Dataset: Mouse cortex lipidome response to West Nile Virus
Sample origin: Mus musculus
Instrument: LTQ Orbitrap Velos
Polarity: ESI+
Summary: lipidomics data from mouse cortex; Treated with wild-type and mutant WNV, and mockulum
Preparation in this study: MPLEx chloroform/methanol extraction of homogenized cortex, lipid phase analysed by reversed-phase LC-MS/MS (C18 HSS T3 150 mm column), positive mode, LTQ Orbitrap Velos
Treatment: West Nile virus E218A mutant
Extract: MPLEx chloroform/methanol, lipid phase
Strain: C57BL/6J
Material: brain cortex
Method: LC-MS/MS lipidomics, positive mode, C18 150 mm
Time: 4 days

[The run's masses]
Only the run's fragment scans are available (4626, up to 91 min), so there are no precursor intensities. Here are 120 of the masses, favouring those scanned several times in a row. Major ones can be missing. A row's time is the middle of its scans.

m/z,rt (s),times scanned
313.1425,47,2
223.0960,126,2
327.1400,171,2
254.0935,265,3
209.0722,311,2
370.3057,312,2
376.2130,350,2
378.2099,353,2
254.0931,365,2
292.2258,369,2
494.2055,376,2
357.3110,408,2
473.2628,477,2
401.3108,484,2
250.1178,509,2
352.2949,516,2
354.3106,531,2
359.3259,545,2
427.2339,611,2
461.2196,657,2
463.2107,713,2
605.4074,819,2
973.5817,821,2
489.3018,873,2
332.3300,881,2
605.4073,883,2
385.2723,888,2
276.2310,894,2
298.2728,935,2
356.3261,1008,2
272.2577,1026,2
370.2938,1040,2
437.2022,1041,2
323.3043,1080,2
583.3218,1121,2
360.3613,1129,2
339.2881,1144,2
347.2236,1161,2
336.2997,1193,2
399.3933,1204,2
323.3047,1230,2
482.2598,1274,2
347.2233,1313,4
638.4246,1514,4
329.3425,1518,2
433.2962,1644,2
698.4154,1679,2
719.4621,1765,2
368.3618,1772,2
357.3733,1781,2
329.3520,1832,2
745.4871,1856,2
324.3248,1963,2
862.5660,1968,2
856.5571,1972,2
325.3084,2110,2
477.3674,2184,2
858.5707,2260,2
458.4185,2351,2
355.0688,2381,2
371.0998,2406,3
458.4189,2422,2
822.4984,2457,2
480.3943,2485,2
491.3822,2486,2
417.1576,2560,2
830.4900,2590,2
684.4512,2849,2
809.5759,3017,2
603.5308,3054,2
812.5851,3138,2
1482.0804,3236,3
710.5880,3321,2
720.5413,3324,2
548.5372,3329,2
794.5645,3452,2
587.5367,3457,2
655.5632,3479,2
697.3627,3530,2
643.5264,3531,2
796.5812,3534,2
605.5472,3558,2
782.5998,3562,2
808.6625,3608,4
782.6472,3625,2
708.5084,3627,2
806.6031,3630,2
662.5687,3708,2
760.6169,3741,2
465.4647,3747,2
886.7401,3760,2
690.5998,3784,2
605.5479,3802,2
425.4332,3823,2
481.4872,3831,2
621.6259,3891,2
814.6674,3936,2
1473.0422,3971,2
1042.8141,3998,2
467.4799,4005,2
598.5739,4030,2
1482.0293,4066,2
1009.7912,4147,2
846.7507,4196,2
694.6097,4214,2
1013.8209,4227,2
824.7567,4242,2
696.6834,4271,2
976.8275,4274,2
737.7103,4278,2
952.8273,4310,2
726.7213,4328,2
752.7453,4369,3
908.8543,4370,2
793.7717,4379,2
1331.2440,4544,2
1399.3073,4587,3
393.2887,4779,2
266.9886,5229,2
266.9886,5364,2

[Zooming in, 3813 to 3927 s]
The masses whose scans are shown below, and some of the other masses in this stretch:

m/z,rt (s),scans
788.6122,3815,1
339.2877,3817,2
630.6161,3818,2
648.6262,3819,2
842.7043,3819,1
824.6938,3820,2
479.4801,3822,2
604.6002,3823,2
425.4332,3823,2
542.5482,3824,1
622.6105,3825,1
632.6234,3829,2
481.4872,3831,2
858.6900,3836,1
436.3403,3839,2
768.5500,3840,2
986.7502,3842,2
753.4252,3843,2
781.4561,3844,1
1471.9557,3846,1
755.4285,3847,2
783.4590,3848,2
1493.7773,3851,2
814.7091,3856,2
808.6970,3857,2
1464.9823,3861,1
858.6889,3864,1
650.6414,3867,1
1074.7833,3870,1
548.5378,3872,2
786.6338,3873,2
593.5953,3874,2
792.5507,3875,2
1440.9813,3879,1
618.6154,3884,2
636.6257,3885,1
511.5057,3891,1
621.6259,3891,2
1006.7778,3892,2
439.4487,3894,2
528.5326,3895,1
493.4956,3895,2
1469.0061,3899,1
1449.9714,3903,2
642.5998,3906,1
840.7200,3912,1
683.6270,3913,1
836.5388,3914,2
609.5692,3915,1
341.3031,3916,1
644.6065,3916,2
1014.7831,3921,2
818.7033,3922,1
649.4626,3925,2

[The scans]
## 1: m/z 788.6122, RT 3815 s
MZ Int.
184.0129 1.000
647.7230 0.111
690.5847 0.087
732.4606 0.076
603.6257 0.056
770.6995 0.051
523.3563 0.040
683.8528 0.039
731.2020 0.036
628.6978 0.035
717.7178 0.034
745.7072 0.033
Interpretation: Tentative composition C44H87NO8P+. Class: Glycerophospholipids.

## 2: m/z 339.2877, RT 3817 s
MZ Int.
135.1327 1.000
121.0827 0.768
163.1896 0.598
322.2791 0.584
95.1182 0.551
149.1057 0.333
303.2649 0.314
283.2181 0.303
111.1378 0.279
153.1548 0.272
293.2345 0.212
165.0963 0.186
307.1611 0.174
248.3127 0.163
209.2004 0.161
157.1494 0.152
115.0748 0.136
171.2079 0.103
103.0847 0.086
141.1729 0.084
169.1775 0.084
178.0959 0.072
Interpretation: Composition C21H39O3+; not identified further. This scan alone may not settle the call.

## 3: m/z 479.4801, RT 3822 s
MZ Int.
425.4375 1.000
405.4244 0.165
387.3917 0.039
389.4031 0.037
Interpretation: Tentative composition C32H63O2+. This scan alone may not settle the call.

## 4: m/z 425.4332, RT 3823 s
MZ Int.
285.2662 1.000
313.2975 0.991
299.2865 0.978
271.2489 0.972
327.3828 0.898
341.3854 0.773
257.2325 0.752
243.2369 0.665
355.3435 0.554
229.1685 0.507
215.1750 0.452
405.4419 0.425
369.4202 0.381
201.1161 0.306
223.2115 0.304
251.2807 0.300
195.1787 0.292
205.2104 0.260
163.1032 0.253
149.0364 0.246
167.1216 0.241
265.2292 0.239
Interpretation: Tentative composition C28H57O2+. Much of the strong signal is not assigned to this ion.

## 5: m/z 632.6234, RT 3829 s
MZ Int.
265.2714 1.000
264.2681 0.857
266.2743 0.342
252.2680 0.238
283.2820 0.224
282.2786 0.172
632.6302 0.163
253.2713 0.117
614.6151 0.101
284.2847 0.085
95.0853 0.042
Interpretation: Tentative composition C42H80NO2+. The selected precursor is its M+2 isotope peak.

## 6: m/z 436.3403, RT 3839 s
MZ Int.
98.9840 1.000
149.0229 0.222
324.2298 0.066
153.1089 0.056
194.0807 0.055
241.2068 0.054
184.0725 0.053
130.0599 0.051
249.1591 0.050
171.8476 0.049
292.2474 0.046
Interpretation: Tentative composition C26H46NO4+. This scan alone may not settle the call. Much of the strong signal is not assigned to this ion.

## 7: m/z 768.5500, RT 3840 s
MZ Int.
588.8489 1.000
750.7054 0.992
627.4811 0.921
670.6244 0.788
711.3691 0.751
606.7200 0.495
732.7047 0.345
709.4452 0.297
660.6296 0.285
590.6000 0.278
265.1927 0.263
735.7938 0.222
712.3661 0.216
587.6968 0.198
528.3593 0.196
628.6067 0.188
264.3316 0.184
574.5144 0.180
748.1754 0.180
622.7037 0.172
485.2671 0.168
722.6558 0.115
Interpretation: Tentative composition C43H79NO8P+.

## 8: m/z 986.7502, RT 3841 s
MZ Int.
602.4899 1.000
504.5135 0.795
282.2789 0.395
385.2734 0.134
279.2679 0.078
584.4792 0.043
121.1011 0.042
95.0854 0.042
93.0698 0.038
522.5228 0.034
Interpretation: Tentative composition C59H105NO8P+.
Peaks: 95.0854 C7H11+ | 121.1011 C9H13+ | 279.2679 C19H35O+ | 282.2789 C18H36NO+ | 385.2734 C25H37O3+ | 504.5135 C34H66NO+ | 584.4792 C34H67NO4P+
Possible structures for C59H104NO8P [M+H]+ (probability): CCC=CCC=CCC=CCC=CCC=CCC=CCCC(=O)OC(COC=CCCCCCCCCCCCCCC)COP(=O)(O)OCCNC(=O)CCCCCCCCCCCCCCC (0.41) | something else (0.59)

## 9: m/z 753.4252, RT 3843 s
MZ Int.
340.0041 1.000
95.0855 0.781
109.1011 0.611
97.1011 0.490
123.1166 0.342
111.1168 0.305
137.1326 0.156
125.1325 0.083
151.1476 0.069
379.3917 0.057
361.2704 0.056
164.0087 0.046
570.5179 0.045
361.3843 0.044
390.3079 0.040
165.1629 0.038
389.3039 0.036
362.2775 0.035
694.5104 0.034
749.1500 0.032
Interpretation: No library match. No formula scored well. Low-mass fragments fit 151.1476 C11H19+, 137.1326 C10H17+, 125.1325 C9H17+, 123.1166 C9H15+, 111.1168 C8H15+, 109.1011 C8H13+, 97.1011 C7H13+, 95.0855 C7H11+.

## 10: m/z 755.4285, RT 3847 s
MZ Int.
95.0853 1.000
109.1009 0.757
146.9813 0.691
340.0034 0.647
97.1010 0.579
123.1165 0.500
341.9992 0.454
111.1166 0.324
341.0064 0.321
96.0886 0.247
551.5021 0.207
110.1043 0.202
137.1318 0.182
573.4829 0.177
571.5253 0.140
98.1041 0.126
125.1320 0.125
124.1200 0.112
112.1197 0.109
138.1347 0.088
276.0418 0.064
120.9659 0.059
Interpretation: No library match. No formula scored well. Low-mass fragments fit 137.1318 C10H17+, 125.1320 C9H17+, 123.1165 C9H15+, 111.1166 C8H15+, 109.1009 C8H13+, 97.1010 C7H13+, 95.0853 C7H11+.

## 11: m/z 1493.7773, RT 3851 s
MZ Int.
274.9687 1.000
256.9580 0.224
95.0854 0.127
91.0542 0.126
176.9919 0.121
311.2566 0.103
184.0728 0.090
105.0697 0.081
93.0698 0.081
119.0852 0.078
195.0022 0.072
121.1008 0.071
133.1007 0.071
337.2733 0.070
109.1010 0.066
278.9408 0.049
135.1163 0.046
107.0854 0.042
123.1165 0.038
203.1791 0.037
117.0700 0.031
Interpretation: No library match. No formula scored well. Low-mass fragments fit 133.1007 C10H13+, 121.1008 C9H13+, 119.0852 C9H11+, 109.1010 C8H13+, 105.0697 C8H9+, 95.0854 C7H11+, 93.0698 C7H9+, 91.0542 C7H7+.

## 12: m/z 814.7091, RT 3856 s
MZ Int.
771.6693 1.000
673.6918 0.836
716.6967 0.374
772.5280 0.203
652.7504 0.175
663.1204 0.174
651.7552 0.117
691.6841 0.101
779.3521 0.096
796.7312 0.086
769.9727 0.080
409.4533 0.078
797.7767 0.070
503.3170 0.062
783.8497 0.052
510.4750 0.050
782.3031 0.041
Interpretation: Tentative composition C48H96NO8+. This scan alone may not settle the call.

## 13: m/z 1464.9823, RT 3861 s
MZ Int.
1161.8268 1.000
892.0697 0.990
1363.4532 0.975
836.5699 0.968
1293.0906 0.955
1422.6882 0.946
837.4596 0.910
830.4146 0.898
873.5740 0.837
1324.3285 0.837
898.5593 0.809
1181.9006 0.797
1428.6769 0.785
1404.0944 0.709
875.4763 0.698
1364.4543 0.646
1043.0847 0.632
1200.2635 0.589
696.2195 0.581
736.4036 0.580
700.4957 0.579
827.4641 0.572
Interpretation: Tentative composition C81H144NO17P2+. Much of the strong signal is not assigned to this ion.

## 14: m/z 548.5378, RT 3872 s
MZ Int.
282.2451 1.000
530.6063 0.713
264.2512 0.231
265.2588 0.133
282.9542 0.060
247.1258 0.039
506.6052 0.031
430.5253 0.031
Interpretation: Tentative composition C36H70NO2+. This scan alone may not settle the call.

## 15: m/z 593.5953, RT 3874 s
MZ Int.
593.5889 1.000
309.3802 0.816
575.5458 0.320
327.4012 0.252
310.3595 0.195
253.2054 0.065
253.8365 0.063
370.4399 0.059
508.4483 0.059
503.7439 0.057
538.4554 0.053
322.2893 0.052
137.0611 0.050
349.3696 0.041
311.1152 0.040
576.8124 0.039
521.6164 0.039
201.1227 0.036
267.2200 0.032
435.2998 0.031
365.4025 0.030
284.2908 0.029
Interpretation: Composition C38H77N2O2+; not identified further. This scan alone may not settle the call.

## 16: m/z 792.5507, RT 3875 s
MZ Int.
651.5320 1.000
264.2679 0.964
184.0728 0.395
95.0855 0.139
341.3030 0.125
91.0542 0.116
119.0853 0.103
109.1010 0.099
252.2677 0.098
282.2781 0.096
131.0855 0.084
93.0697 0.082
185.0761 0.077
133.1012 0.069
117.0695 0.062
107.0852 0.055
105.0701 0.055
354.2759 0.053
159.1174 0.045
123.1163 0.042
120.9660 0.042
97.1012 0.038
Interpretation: Composition C45H79NO8P+; not identified further.
Peaks: 91.0542 C7H7+ | 93.0697 C7H9+ | 95.0855 C7H11+ | 105.0701 C8H9+ | 107.0852 C8H11+ | 109.1010 C8H13+ | 117.0695 C9H9+ | 119.0853 C9H11+ | 123.1163 C9H15+ | 131.0855 C10H11+ | 133.1012 C10H13+ | 159.1174 C12H15+ | 184.0728 C5H15NO4P+ | 252.2677 C17H34N+ | 264.2679 C18H34N+ | 282.2781 C18H36NO+ | 341.3030 C21H41O3+ | 354.2759 C17H41NO4P+

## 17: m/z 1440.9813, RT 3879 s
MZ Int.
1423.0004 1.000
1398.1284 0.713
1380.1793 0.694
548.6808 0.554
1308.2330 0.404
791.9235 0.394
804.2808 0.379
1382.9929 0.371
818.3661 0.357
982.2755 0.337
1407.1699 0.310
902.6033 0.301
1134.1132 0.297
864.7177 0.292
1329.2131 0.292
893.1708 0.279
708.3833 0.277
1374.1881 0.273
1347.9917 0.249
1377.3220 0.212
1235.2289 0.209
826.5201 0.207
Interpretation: Tentative composition C79H144NO17P2+. Much of the strong signal is not assigned to this ion.

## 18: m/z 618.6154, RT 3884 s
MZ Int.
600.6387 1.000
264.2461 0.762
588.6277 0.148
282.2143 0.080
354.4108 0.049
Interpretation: Reads as inorganic or metal-containing ion.

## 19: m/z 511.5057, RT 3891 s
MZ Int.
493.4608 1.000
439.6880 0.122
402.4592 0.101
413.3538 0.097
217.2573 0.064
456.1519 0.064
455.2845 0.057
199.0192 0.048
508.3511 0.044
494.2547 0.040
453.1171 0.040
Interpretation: Tentative composition C33H67O3+. This scan alone may not settle the call.

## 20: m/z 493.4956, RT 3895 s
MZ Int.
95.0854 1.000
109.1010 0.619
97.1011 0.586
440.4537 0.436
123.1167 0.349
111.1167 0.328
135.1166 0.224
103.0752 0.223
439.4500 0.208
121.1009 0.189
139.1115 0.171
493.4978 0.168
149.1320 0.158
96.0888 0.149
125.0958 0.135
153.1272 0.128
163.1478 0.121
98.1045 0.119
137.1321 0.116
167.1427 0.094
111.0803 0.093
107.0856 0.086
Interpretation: Tentative composition C33H65O2+. This ion alone may not settle the call.
Peaks: 95.0854 C7H11+ | 97.1011 C7H13+ | 103.0752 C5H11O2+ | 107.0856 C8H11+ | 109.1010 C8H13+ | 111.0803 C7H11O+ | 111.1167 C8H15+ | 121.1009 C9H13+ | 123.1167 C9H15+ | 125.0958 C8H13O+ | 135.1166 C10H15+ | 137.1321 C10H17+ | 139.1115 C9H15O+ | 149.1320 C11H17+ | 153.1272 C10H17O+ | 163.1478 C12H19+ | 167.1427 C11H19O+ | 439.4500 C29H59O2+ | 493.4978 C33H65O2+ precursor

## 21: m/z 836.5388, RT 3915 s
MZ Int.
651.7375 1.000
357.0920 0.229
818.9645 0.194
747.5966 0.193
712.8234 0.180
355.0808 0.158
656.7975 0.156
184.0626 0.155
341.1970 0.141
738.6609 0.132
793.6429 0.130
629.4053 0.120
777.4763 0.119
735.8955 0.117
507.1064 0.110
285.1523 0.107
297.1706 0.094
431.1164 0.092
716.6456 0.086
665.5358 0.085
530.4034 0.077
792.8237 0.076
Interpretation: Composition C46H79NO10P+; not identified further. This scan alone may not settle the call.

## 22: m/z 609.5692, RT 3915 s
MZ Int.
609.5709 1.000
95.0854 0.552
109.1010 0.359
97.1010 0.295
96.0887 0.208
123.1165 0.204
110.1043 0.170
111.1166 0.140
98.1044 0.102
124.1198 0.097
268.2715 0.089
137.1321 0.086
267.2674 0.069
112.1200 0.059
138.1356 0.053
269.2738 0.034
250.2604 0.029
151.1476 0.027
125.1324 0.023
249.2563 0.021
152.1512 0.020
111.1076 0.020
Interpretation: Tentative composition C39H75O4+. The selected precursor is its M+2 isotope peak.

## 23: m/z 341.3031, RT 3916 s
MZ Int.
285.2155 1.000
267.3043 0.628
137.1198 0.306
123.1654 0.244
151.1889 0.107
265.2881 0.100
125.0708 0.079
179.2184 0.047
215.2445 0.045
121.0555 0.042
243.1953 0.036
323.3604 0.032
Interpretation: Composition C21H41O3+; not identified further. This scan alone may not settle the call.

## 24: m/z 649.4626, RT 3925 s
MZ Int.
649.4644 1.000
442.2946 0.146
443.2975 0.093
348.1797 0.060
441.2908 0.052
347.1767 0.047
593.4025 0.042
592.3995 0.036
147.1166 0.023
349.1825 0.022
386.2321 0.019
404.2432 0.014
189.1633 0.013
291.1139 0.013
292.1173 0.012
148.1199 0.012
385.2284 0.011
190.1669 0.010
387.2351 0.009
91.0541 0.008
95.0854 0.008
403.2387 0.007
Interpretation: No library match. No formula scored well. Losses from the precursor: C4H8 to 593.4025. Low-mass fragments fit 147.1166 C11H15+, 95.0854 C7H11+, 91.0541 C7H7+.

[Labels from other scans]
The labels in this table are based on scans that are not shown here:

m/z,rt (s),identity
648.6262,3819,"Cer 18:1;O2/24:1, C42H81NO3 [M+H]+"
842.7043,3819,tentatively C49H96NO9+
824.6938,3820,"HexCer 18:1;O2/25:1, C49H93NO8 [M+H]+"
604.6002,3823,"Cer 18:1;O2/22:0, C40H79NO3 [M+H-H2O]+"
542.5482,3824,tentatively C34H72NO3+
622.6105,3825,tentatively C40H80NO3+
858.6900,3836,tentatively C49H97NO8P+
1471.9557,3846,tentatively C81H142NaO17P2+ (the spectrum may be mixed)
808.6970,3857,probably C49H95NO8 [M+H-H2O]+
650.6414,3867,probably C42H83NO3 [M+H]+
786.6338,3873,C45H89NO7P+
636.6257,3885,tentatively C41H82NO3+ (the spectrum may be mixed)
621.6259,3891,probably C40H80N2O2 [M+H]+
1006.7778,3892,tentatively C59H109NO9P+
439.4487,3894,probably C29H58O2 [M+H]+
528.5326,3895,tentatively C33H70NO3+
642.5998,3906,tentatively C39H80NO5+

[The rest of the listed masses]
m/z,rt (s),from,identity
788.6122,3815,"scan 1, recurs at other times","tentatively C44H87NO8P+ (perhaps background, or a peak's tail)"
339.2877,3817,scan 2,probably C21H39O3+
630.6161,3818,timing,probably [M+H-H2O]+ of the molecule that gives 648.6262 (Cer 18:1;O2/24:1)
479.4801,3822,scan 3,tentatively C32H63O2+
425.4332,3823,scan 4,tentatively C28H57O2+ (the spectrum may be mixed)
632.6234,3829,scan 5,perhaps an isotope peak of C42H80NO2+
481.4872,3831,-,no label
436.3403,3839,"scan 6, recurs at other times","tentatively C26H46NO4+ (the spectrum may be mixed) (perhaps background, or a peak's tail)"
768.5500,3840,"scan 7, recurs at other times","tentatively C43H79NO8P+ (perhaps background, or a peak's tail)"
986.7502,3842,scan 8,tentatively C59H105NO8P+
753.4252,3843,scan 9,no label
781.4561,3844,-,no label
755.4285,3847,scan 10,no label
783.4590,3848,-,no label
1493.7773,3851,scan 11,no label
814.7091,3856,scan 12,tentatively C48H96NO8+
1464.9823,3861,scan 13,tentatively C81H144NO17P2+ (the spectrum may be mixed)
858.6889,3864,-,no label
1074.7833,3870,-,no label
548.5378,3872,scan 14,tentatively C36H70NO2+
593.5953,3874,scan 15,probably C38H77N2O2+
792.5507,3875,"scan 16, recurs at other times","C45H79NO8P+ (perhaps background, or a peak's tail)"
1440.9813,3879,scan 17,tentatively C79H144NO17P2+ (the spectrum may be mixed)
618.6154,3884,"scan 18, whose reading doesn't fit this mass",no label
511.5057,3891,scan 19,tentatively C33H67O3+
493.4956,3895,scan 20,tentatively C33H65O2+
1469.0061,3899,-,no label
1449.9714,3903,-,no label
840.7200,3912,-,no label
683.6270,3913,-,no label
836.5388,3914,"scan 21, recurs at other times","probably C46H79NO10P+ (perhaps background, or a peak's tail)"
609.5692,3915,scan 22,perhaps an isotope peak of C39H75O4+
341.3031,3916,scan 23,probably C21H41O3+
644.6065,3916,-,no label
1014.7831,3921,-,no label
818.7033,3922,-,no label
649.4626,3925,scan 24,no label

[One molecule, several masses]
- At 3819 s, 2 masses probably come from one molecule, Cer 18:1;O2/24:1 (C42H81NO3): 648.6262 [M+H]+ and 630.6161 [M+H-H2O]+.